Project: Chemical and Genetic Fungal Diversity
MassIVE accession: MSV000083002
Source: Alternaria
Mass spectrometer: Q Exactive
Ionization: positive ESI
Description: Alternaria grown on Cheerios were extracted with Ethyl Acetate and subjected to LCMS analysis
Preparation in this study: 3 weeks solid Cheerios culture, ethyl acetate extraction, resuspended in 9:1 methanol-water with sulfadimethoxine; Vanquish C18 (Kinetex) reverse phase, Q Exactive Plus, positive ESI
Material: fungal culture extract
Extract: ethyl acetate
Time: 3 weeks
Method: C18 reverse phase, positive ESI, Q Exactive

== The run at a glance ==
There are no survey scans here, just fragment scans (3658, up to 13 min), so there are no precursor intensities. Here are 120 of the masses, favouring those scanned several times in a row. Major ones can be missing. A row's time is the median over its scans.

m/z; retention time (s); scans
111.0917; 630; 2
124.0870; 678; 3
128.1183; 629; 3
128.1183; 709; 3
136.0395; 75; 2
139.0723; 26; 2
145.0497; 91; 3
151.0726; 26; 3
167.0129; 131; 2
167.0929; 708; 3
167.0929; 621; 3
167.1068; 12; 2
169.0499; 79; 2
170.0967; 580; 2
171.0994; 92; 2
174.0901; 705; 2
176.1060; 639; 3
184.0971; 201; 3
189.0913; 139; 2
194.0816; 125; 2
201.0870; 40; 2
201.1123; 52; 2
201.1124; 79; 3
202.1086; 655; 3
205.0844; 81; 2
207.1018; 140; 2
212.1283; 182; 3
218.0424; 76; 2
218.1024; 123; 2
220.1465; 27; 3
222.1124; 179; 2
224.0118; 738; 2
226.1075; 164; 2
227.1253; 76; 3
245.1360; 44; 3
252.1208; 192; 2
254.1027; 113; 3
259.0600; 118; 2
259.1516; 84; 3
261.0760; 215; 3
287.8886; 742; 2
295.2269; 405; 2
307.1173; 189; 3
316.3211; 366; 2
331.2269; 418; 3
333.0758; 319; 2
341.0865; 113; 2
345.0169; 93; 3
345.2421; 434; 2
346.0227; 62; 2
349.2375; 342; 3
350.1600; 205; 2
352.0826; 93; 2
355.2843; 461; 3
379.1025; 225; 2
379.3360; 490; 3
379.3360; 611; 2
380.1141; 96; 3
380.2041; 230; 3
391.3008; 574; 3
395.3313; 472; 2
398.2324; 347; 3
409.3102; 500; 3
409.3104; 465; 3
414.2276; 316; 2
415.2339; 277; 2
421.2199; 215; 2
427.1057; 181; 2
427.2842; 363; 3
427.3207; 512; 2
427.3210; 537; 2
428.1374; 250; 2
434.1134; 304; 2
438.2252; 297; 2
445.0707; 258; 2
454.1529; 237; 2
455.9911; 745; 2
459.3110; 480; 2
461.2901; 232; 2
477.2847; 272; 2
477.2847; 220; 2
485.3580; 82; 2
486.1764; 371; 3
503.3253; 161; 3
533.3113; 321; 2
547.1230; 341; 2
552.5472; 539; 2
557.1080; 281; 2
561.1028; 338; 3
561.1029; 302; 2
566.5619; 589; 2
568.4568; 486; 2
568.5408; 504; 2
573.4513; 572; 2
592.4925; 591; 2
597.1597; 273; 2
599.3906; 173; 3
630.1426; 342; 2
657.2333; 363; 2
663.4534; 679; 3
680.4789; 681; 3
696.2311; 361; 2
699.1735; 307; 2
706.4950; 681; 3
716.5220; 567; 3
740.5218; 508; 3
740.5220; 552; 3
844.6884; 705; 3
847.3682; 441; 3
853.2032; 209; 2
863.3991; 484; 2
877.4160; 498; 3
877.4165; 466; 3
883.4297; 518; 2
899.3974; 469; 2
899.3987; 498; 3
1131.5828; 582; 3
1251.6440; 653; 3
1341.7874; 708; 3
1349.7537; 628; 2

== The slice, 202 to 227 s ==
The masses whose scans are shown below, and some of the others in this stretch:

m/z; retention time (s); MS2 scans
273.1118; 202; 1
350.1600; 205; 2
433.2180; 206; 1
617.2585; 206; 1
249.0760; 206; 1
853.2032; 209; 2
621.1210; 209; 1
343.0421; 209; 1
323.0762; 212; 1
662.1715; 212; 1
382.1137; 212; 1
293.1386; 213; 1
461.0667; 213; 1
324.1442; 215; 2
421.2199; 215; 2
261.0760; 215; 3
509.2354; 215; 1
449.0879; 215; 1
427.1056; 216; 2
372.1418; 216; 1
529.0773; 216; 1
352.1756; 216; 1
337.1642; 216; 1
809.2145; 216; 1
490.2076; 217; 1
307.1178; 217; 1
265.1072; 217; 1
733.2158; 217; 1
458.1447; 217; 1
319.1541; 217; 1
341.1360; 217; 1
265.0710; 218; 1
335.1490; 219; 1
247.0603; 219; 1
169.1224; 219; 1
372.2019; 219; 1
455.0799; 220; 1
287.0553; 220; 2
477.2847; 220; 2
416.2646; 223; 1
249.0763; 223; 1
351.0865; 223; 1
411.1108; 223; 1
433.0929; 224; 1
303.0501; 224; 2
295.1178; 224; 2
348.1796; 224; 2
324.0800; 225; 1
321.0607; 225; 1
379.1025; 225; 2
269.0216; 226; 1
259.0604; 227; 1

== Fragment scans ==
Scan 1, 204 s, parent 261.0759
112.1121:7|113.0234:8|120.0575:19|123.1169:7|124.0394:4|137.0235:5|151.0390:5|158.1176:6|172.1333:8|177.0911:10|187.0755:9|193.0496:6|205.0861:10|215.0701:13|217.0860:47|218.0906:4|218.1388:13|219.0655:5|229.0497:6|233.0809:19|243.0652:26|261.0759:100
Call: The ion is C14H13O5+. (p = 1.00).
Peak assignments:
  113.0234 C5H5O3+ (loss of C9H8O2)
  120.0575 C8H8O+•
  137.0235 C7H5O3+ (loss of C7H8O2)
  151.0390 C8H7O3+ (loss of C6H6O2)
  177.0911 C11H13O2+ (loss of C3O3)
  187.0755 C12H11O2+ (loss of C2H2O3)
  193.0496 C10H9O4+ (loss of C4H4O)
  205.0861 C12H13O3+ (loss of C2O2)
  215.0701 C13H11O3+ (loss of CH2O2)
  217.0860 C13H13O3+ (loss of CO2)
  219.0655 C12H11O4+ (loss of C2H2O)
  229.0497 C13H9O4+ (loss of CH4O)
  233.0809 C13H13O4+ (loss of CO)
  243.0652 C14H11O4+ (loss of H2O)
  261.0759 C14H13O5+ (precursor)

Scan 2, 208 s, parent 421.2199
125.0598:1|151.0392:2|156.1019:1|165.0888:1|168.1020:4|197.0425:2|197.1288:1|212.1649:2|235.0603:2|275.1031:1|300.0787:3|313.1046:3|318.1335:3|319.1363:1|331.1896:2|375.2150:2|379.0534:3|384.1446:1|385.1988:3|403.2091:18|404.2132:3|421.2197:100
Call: Best ion formula, uncertain: C21H34NaO7+. A better scan would help confirm this. (p = 0.85).
Peak assignments:
  125.0598 C7H9O2+
  151.0392 C8H7O3+
  165.0888 C8H14NaO2+
  197.0425 C7H10NaO5+
  331.1896 C20H27O4+
  375.2150 C20H32NaO5+ (loss of CH2O2)
  403.2091 C21H32NaO6+ (loss of H2O)
  421.2197 C21H34NaO7+ (precursor)

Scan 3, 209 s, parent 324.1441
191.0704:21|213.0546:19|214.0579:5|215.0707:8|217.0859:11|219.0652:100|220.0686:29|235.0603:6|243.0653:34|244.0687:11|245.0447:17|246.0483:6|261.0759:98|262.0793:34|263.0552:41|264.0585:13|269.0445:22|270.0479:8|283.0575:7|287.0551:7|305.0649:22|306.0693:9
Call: Best ion formula, uncertain: C16H22NO6+. (p = 0.68).
Peak assignments:
  191.0704 C11H11O3+ (loss of C5H11NO3)
  213.0546 C13H9O3+
  215.0707 C13H11O3+
  217.0859 C13H13O3+ (loss of C3H9NO3)
  219.0652 C12H11O4+ (loss of C4H11NO2)
  235.0603 C12H11O5+ (loss of C4H11NO)
  243.0653 C14H11O4+
  261.0759 C14H13O5+

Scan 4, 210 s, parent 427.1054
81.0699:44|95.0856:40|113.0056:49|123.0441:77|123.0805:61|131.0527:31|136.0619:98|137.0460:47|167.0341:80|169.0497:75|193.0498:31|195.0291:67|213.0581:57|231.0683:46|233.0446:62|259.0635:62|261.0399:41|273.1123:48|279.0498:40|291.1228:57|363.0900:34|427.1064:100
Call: C19H23O9S+; most likely C19H22O9S as [M+H]+. No structure assigned. (p = 0.97).
Peak assignments:
  81.0699 C6H9+
  95.0856 C7H11+
  113.0056 C5H5OS+
  123.0441 C7H7O2+
  123.0805 C8H11O+
  131.0527 C6H11OS+
  167.0341 C8H7O4+
  169.0497 C8H9O4+
  193.0498 C10H9O4+
  195.0291 C9H7O5+
  213.0581 C10H13O3S+
  231.0683 C10H15O4S+ (loss of C9H8O5)
  233.0446 C12H9O5+ (loss of C7H14O4S)
  259.0635 C11H15O5S+ (loss of C8H8O4)
  261.0399 C13H9O6+ (loss of C6H14O3S)
  273.1123 C16H17O4+ (loss of C3H6O5S)
  279.0498 C13H11O7+ (loss of C6H12O2S)
  291.1228 C16H19O5+ (loss of C3H4O4S)
  363.0900 C18H19O6S+ (loss of CH2O2 + H2O)
  427.1064 C19H23O9S+ (precursor)
Candidates for C19H22O9S [M+H]+, with the chance of each:
  20% Cyclosulfoxicurvularin, CC1CCCC2C(C(=O)c3c(O)cc(O)cc3CC(=O)O1)C(O)(C(=O)O)C[S+]2[O-]
  80% not listed

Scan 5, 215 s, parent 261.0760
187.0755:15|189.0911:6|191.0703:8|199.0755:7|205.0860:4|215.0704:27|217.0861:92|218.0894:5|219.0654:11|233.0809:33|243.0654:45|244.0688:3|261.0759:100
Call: The ion is C14H13O5+. (p = 1.00).
Peak assignments:
  187.0755 C12H11O2+ (loss of C2H2O3)
  189.0911 C12H13O2+ (loss of C2O3)
  191.0703 C11H11O3+ (loss of C3H2O2)
  199.0755 C13H11O2+ (loss of CH2O3)
  205.0860 C12H13O3+ (loss of C2O2)
  215.0704 C13H11O3+ (loss of CH2O2)
  217.0861 C13H13O3+ (loss of CO2)
  219.0654 C12H11O4+ (loss of C2H2O)
  233.0809 C13H13O4+ (loss of CO)
  243.0654 C14H11O4+ (loss of H2O)
  261.0759 C14H13O5+ (precursor)

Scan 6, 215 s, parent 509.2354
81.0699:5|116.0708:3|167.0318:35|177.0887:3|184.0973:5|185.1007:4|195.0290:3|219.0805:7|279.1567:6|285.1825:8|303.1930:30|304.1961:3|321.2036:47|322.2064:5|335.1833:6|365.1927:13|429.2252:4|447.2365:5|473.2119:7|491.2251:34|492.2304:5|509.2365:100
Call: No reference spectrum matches. No formula scored well. Precursor loses H2O to 491.2251. Small ions: 116.0708 C5H10NO2+, 81.0699 C6H9+.

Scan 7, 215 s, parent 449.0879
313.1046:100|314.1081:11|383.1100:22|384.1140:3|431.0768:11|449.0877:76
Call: Elutes with scan 4, and together they fit one molecule, C19H22O9S, as [M+H]+ there and [M+Na]+ here. Tentatively Cyclosulfoxicurvularin, CC1CCCC2C(C(=O)c3c(O)cc(O)cc3CC(=O)O1)C(O)(C(=O)O)C[S+]2[O-] (C19H22O9S, [M+Na]+). (p = 0.68).
Peak assignments:
  313.1046 C16H18NaO5+ (loss of C3H4O4S)
  383.1100 C19H20NaO7+ (loss of H2O2S)
  431.0768 C19H20NaO8S+ (loss of H2O)
  449.0877 C19H22NaO9S+ (precursor)
Candidates for C19H22O9S [M+Na]+, with the chance of each:
  68% Cyclosulfoxicurvularin, CC1CCCC2C(C(=O)c3c(O)cc(O)cc3CC(=O)O1)C(O)(C(=O)O)C[S+]2[O-]
  3% CC1CCCC(S(=O)CC(=O)C(=O)O)CC(=O)c2c(O)cc(O)cc2CC(=O)O1 (in silico)
  29% not listed

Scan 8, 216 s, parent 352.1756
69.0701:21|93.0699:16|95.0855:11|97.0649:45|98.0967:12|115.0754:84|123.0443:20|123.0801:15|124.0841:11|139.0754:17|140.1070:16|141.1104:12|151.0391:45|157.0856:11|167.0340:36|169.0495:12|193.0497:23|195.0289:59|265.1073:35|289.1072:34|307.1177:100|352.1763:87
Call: The ion is C18H26NO6+. (p = 0.97).
Peak assignments:
  69.0701 C5H9+
  93.0699 C7H9+
  95.0855 C7H11+
  97.0649 C6H9O+
  98.0967 C6H12N+
  115.0754 C6H11O2+
  123.0443 C7H7O2+
  123.0801 C8H11O+
  139.0754 C8H11O2+
  140.1070 C8H14NO+
  151.0391 C8H7O3+
  157.0856 C8H13O3+ (loss of C10H13NO3)
  167.0340 C8H7O4+ (loss of C10H19NO2)
  169.0495 C8H9O4+ (loss of C10H17NO2)
  193.0497 C10H9O4+ (loss of C8H17NO2)
  195.0289 C9H7O5+ (loss of C9H19NO)
  265.1073 C14H17O5+ (loss of C4H9NO)
  289.1072 C16H17O5+
  307.1177 C16H19O6+ (loss of C2H7N)
  352.1763 C18H26NO6+ (precursor)

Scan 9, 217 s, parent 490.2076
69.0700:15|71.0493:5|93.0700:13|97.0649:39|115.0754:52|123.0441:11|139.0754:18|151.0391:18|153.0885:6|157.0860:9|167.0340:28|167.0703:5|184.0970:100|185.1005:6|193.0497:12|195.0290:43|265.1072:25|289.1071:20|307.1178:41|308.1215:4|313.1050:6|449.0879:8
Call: Best ion formula, uncertain: C25H32NO9+. (p = 0.60).
Peak assignments:
  69.0700 C5H9+
  71.0493 C4H7O+
  93.0700 C7H9+
  97.0649 C6H9O+
  115.0754 C6H11O2+
  123.0441 C7H7O2+
  139.0754 C8H11O2+
  151.0391 C8H7O3+
  157.0860 C8H13O3+
  167.0340 C8H7O4+
  167.0703 C9H11O3+
  184.0970 C9H14NO3+
  193.0497 C10H9O4+
  195.0290 C9H7O5+
  265.1072 C14H17O5+
  289.1071 C16H17O5+
  307.1178 C16H19O6+ (loss of C9H13NO3)

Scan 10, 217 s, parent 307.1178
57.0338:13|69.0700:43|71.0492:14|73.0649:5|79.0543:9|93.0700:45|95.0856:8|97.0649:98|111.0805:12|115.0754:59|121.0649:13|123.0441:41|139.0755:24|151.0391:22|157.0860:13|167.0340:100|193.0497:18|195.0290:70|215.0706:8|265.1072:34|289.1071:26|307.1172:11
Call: The ion is C16H19O6+. (p = 1.00).
Peak assignments:
  57.0338 C3H5O+
  69.0700 C5H9+
  71.0492 C4H7O+
  73.0649 C4H9O+
  79.0543 C6H7+
  93.0700 C7H9+
  95.0856 C7H11+
  97.0649 C6H9O+
  111.0805 C7H11O+ (loss of C9H8O5)
  115.0754 C6H11O2+ (loss of C10H8O4)
  121.0649 C8H9O+ (loss of C8H10O5)
  123.0441 C7H7O2+ (loss of C9H12O4)
  139.0755 C8H11O2+ (loss of C8H8O4)
  151.0391 C8H7O3+ (loss of C8H12O3)
  157.0860 C8H13O3+ (loss of C8H6O3)
  167.0340 C8H7O4+ (loss of C8H12O2)
  193.0497 C10H9O4+ (loss of C6H10O2)
  195.0290 C9H7O5+ (loss of C7H12O)
  215.0706 C13H11O3+ (loss of C3H8O3)
  265.1072 C14H17O5+ (loss of C2H2O)
  289.1071 C16H17O5+ (loss of H2O)
  307.1172 C16H19O6+ (precursor)

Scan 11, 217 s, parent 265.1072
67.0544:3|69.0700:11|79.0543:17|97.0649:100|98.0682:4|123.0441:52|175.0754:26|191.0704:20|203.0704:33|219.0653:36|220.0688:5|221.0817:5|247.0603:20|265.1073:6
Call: The ion is C14H17O5+. (p = 0.99).
Peak assignments:
  69.0700 C5H9+ (loss of C9H8O5)
  79.0543 C6H7+ (loss of C8H10O5)
  97.0649 C6H9O+ (loss of C8H8O4)
  123.0441 C7H7O2+ (loss of C7H10O3)
  175.0754 C11H11O2+ (loss of C3H6O3)
  191.0704 C11H11O3+ (loss of C3H6O2)
  203.0704 C12H11O3+ (loss of C2H6O2)
  219.0653 C12H11O4+ (loss of C2H6O)
  221.0817 C12H13O4+ (loss of C2H4O)
  265.1073 C14H17O5+ (precursor)

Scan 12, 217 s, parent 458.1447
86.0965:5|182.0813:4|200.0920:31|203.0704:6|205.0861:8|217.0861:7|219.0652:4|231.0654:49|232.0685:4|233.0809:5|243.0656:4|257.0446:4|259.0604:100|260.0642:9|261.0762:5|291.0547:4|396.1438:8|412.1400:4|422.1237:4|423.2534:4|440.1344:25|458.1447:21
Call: The ion is C23H24NO9+. (p = 0.92).
Peak assignments:
  86.0965 C5H12N+
  200.0920 C9H14NO4+
  203.0704 C12H11O3+
  205.0861 C12H13O3+
  217.0861 C13H13O3+
  231.0654 C13H11O4+
  233.0809 C13H13O4+
  243.0656 C14H11O4+
  259.0604 C14H11O5+ (loss of C9H13NO4)
  261.0762 C14H13O5+ (loss of C9H11NO4)
  396.1438 C22H22NO6+ (loss of CH2O3)
  422.1237 C23H20NO7+ (loss of 2 H2O)
  440.1344 C23H22NO8+ (loss of H2O)
  458.1447 C23H24NO9+ (precursor)

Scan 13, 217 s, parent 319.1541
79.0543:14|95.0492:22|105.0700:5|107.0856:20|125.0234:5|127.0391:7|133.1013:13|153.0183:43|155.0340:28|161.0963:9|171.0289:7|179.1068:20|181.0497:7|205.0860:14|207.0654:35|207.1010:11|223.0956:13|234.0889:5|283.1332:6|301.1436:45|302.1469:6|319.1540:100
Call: The ion is C18H23O5+. (p = 1.00).
Peak assignments:
  79.0543 C6H7+
  95.0492 C6H7O+
  105.0700 C8H9+
  107.0856 C8H11+
  125.0234 C6H5O3+ (loss of C12H18O2)
  127.0391 C6H7O3+ (loss of C12H16O2)
  133.1013 C10H13+ (loss of C8H10O5)
  153.0183 C7H5O4+ (loss of C11H18O)
  155.0340 C7H7O4+ (loss of C11H16O)
  161.0963 C11H13O+ (loss of C7H10O4)
  171.0289 C7H7O5+ (loss of C11H16)
  179.1068 C11H15O2+ (loss of C7H8O3)
  181.0497 C9H9O4+ (loss of C9H14O)
  205.0860 C12H13O3+ (loss of C6H10O2)
  207.0654 C11H11O4+ (loss of C7H12O)
  207.1010 C12H15O3+ (loss of C6H8O2)
  234.0889 C13H14O4+•
  283.1332 C18H19O3+ (loss of 2 H2O)
  301.1436 C18H21O4+ (loss of H2O)
  319.1540 C18H23O5+ (precursor)

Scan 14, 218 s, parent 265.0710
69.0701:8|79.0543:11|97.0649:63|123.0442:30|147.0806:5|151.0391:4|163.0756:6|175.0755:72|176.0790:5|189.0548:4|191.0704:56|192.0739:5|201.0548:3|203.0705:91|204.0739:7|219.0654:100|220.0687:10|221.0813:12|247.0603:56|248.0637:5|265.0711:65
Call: The ion is C13H13O6+. (p = 1.00).
Peak assignments:
  69.0701 C5H9+ (loss of C8H4O6)
  79.0543 C6H7+ (loss of C7H6O6)
  97.0649 C6H9O+ (loss of C7H4O5)
  123.0442 C7H7O2+ (loss of C6H6O4)
  147.0806 C10H11O+ (loss of C3H2O5)
  151.0391 C8H7O3+ (loss of C5H6O3)
  163.0756 C10H11O2+ (loss of C3H2O4)
  175.0755 C11H11O2+ (loss of C2H2O4)
  189.0548 C11H9O3+ (loss of C2H4O3)
  191.0704 C11H11O3+ (loss of C2H2O3)
  203.0705 C12H11O3+ (loss of CH2O3)
  219.0654 C12H11O4+ (loss of CH2O2)
  221.0813 C12H13O4+ (loss of CO2)
  247.0603 C13H11O5+ (loss of H2O)
  265.0711 C13H13O6+ (precursor)

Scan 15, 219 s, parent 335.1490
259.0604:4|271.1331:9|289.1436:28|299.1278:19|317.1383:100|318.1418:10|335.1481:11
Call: C18H23O6+; most likely C18H22O6 as [M+H]+. No structure assigned. (p = 0.91).
Peak assignments:
  271.1331 C17H19O3+ (loss of CH2O2 + H2O)
  289.1436 C17H21O4+ (loss of CH2O2)
  299.1278 C18H19O4+ (loss of 2 H2O)
  317.1383 C18H21O5+ (loss of H2O)
  335.1481 C18H23O6+ (precursor)
Candidates for C18H22O6 [M+H]+, with the chance of each:
  19% 6'-hydroxypestalotiopsone C, CC(O)CCCCCc1cc(=O)c2c(CC(=O)O)cc(O)cc2o1
  5% Monocillin V, CC1CC2OC2CCCCC(=O)Cc2cc(O)cc(O)c2C(=O)O1
  76% not listed

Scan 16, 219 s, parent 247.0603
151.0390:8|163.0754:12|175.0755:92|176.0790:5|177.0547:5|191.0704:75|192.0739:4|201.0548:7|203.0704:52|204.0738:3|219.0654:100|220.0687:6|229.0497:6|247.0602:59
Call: The ion is C13H11O5+. (p = 1.00).
Peak assignments:
  151.0390 C8H7O3+ (loss of C5H4O2)
  163.0754 C10H11O2+ (loss of C3O3)
  175.0755 C11H11O2+ (loss of C2O3)
  177.0547 C10H9O3+ (loss of C3H2O2)
  191.0704 C11H11O3+ (loss of C2O2)
  201.0548 C12H9O3+ (loss of CH2O2)
  203.0704 C12H11O3+ (loss of CO2)
  219.0654 C12H11O4+ (loss of CO)
  229.0497 C13H9O4+ (loss of H2O)
  247.0602 C13H11O5+ (precursor)

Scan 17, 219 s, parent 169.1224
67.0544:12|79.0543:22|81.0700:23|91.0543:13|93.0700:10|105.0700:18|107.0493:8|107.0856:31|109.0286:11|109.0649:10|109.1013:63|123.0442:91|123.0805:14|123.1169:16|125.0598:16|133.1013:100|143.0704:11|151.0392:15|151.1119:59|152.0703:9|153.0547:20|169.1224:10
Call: C10H17O2+; most likely C10H16O2 as [M+H]+. No structure assigned. (p = 0.90). Class: Lactones.
Peak assignments:
  67.0544 C5H7+ (loss of C5H10O2)
  79.0543 C6H7+ (loss of C4H10O2)
  81.0700 C6H9+ (loss of C4H8O2)
  91.0543 C7H7+
  93.0700 C7H9+ (loss of C3H8O2)
  105.0700 C8H9+
  107.0493 C7H7O+
  107.0856 C8H11+ (loss of C2H6O2)
  109.0649 C7H9O+ (loss of C3H8O)
  109.1013 C8H13+ (loss of C2H4O2)
  123.0805 C8H11O+ (loss of C2H6O)
  123.1169 C9H15+ (loss of CH2O2)
  125.0598 C7H9O2+ (loss of C3H8)
  133.1013 C10H13+ (loss of 2 H2O)
  151.1119 C10H15O+ (loss of H2O)
  169.1224 C10H17O2+ (precursor)

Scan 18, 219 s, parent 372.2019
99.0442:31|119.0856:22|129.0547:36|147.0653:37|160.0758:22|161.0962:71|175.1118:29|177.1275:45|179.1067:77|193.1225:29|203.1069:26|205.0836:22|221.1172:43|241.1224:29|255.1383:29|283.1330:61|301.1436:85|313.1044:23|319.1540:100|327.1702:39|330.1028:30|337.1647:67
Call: The ion is C18H30NO7+. (p = 1.00).
Peak assignments:
  99.0442 C5H7O2+
  119.0856 C9H11+
  129.0547 C6H9O3+
  147.0653 C6H11O4+
  160.0758 C10H10NO+
  161.0962 C11H13O+
  175.1118 C12H15O+ (loss of C6H15NO6)
  177.1275 C12H17O+ (loss of C6H13NO6)
  179.1067 C11H15O2+ (loss of C7H15NO5)
  193.1225 C12H17O2+ (loss of C6H13NO5)
  203.1069 C13H15O2+
  221.1172 C13H17O3+ (loss of C5H13NO4)
  241.1224 C16H17O2+
  255.1383 C17H19O2+
  283.1330 C18H19O3+
  301.1436 C18H21O4+
  319.1540 C18H23O5+ (loss of 2 H2O + NH3)
  337.1647 C18H25O6+ (loss of H2O + NH3)

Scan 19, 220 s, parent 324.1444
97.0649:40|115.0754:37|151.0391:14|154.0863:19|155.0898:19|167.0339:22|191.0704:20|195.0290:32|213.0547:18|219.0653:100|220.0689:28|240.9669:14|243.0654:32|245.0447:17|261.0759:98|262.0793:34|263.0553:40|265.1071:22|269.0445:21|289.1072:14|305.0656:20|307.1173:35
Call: C16H22NO6+; most likely C16H18O6 as [M+NH4]+. No structure assigned. (p = 0.99).
Peak assignments:
  97.0649 C6H9O+
  115.0754 C6H11O2+
  151.0391 C8H7O3+ (loss of C8H15NO3)
  154.0863 C8H12NO2+ (loss of C8H10O4)
  167.0339 C8H7O4+ (loss of C8H15NO2)
  191.0704 C11H11O3+ (loss of C5H11NO3)
  195.0290 C9H7O5+ (loss of C7H15NO)
  213.0547 C13H9O3+
  219.0653 C12H11O4+ (loss of C4H11NO2)
  243.0654 C14H11O4+
  261.0759 C14H13O5+
  265.1071 C14H17O5+ (loss of C2H5NO)
  289.1072 C16H17O5+ (loss of H2O + NH3)
  307.1173 C16H19O6+ (loss of NH3)

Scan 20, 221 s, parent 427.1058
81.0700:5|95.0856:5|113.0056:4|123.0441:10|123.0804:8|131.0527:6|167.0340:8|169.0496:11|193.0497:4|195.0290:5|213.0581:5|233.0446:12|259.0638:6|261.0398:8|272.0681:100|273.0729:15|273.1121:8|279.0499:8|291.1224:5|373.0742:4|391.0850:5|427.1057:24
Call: Comes out with scan 7, and the two masses fit one molecule, C19H22O9S, as [M+Na]+ there and [M+H]+ here. So this ion is probably C19H23O9S+.
Peak assignments:
  81.0700 C6H9+
  95.0856 C7H11+
  113.0056 C5H5OS+
  123.0441 C7H7O2+
  123.0804 C8H11O+
  131.0527 C6H11OS+
  167.0340 C8H7O4+
  169.0496 C8H9O4+
  195.0290 C9H7O5+
  213.0581 C10H13O3S+
  233.0446 C12H9O5+ (loss of C7H14O4S)
  259.0638 C11H15O5S+ (loss of C8H8O4)
  261.0398 C13H9O6+ (loss of C6H14O3S)
  272.0681 C15H12O5+•
  273.1121 C16H17O4+ (loss of C3H6O5S)
  279.0499 C13H11O7+ (loss of C6H12O2S)
  291.1224 C16H19O5+ (loss of C3H4O4S)
  391.0850 C19H19O7S+ (loss of 2 H2O)
  427.1057 C19H23O9S+ (precursor)

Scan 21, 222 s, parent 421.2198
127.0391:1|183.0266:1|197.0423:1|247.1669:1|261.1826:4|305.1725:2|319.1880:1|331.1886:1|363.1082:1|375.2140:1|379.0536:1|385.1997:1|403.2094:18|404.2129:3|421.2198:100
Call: C21H34NaO7+; most likely C21H34O7 as [M+Na]+. No structure assigned. (p = 0.97).
Peak assignments:
  183.0266 C6H8NaO5+
  197.0423 C7H10NaO5+
  247.1669 C14H24NaO2+ (loss of C7H10O5)
  261.1826 C15H26NaO2+ (loss of C6H8O5)
  305.1725 C16H26NaO4+ (loss of C5H8O3)
  319.1880 C17H28NaO4+ (loss of C4H6O3)
  331.1886 C18H28NaO4+ (loss of C3H6O3)
  403.2094 C21H32NaO6+ (loss of H2O)
  421.2198 C21H34NaO7+ (precursor)

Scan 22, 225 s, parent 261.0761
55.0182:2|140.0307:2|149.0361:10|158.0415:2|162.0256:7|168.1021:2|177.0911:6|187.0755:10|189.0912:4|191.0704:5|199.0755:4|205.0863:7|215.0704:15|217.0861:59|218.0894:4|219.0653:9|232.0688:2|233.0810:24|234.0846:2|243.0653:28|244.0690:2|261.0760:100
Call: The ion is C14H13O5+. (p = 1.00).
Peak assignments:
  177.0911 C11H13O2+ (loss of C3O3)
  187.0755 C12H11O2+ (loss of C2H2O3)
  189.0912 C12H13O2+ (loss of C2O3)
  191.0704 C11H11O3+ (loss of C3H2O2)
  199.0755 C13H11O2+ (loss of CH2O3)
  205.0863 C12H13O3+ (loss of C2O2)
  215.0704 C13H11O3+ (loss of CH2O2)
  217.0861 C13H13O3+ (loss of CO2)
  219.0653 C12H11O4+ (loss of C2H2O)
  233.0810 C13H13O4+ (loss of CO)
  243.0653 C14H11O4+ (loss of H2O)
  261.0760 C14H13O5+ (precursor)

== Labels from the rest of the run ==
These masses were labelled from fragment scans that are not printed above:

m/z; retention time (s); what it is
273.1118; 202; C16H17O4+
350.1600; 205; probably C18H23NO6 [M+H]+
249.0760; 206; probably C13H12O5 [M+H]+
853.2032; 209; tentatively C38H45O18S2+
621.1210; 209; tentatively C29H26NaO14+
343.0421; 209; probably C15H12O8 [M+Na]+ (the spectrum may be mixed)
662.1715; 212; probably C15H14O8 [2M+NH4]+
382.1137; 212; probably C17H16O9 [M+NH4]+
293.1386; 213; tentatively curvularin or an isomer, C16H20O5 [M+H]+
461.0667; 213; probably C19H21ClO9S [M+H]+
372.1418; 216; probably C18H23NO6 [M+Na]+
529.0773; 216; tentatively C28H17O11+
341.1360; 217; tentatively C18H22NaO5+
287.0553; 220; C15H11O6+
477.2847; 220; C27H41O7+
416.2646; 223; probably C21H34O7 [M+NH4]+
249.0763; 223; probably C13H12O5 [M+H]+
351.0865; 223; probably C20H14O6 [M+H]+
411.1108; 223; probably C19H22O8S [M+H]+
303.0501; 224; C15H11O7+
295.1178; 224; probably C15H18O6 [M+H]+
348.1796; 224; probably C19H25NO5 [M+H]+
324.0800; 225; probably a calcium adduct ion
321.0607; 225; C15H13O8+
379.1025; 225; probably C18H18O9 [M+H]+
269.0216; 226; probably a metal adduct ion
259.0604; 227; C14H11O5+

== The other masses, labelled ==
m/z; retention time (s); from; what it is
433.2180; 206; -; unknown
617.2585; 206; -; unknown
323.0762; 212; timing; probably [M+H]+ of the molecule that gives 662.1715 (C15H14O8)
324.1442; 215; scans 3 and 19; probably C16H18O6 [M+NH4]+
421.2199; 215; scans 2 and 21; probably C21H34O7 [M+Na]+
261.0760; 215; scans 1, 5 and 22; C14H13O5+
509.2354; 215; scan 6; unknown
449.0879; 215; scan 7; tentatively Cyclosulfoxicurvularin, C19H22O9S [M+Na]+
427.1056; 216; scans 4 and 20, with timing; probably [M+H]+ of the molecule that gives 449.0879 (tentatively Cyclosulfoxicurvularin)
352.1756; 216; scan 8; C18H26NO6+
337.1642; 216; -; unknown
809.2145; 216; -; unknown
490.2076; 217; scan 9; tentatively C25H32NO9+
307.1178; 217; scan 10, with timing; probably [M+H]+ of the molecule that gives 324.1442 (C16H18O6)
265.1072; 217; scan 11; C14H17O5+
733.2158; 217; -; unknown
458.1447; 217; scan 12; C23H24NO9+
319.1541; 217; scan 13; C18H23O5+
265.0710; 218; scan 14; C13H13O6+
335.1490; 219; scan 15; probably C18H22O6 [M+H]+
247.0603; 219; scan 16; C13H11O5+
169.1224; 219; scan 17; probably C10H16O2 [M+H]+
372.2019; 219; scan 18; C18H30NO7+
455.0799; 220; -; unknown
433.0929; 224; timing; probably [M+Na]+ of the molecule that gives 411.1108 (C19H22O8S)

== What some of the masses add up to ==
- At 212 s, 2 masses probably come from one molecule, C15H14O8: 662.1715 [2M+NH4]+ and 323.0762 [M+H]+.
- At 215 s, 2 masses probably come from one molecule, C16H18O6: 324.1442 [M+NH4]+ and 307.1178 [M+H]+.
- At 215 s, 2 masses probably come from one molecule, tentatively Cyclosulfoxicurvularin (C19H22O9S): 449.0879 [M+Na]+ and 427.1056 [M+H]+.
- At 223 s, 2 masses probably come from one molecule, C19H22O8S: 411.1108 [M+H]+ and 433.0929 [M+Na]+.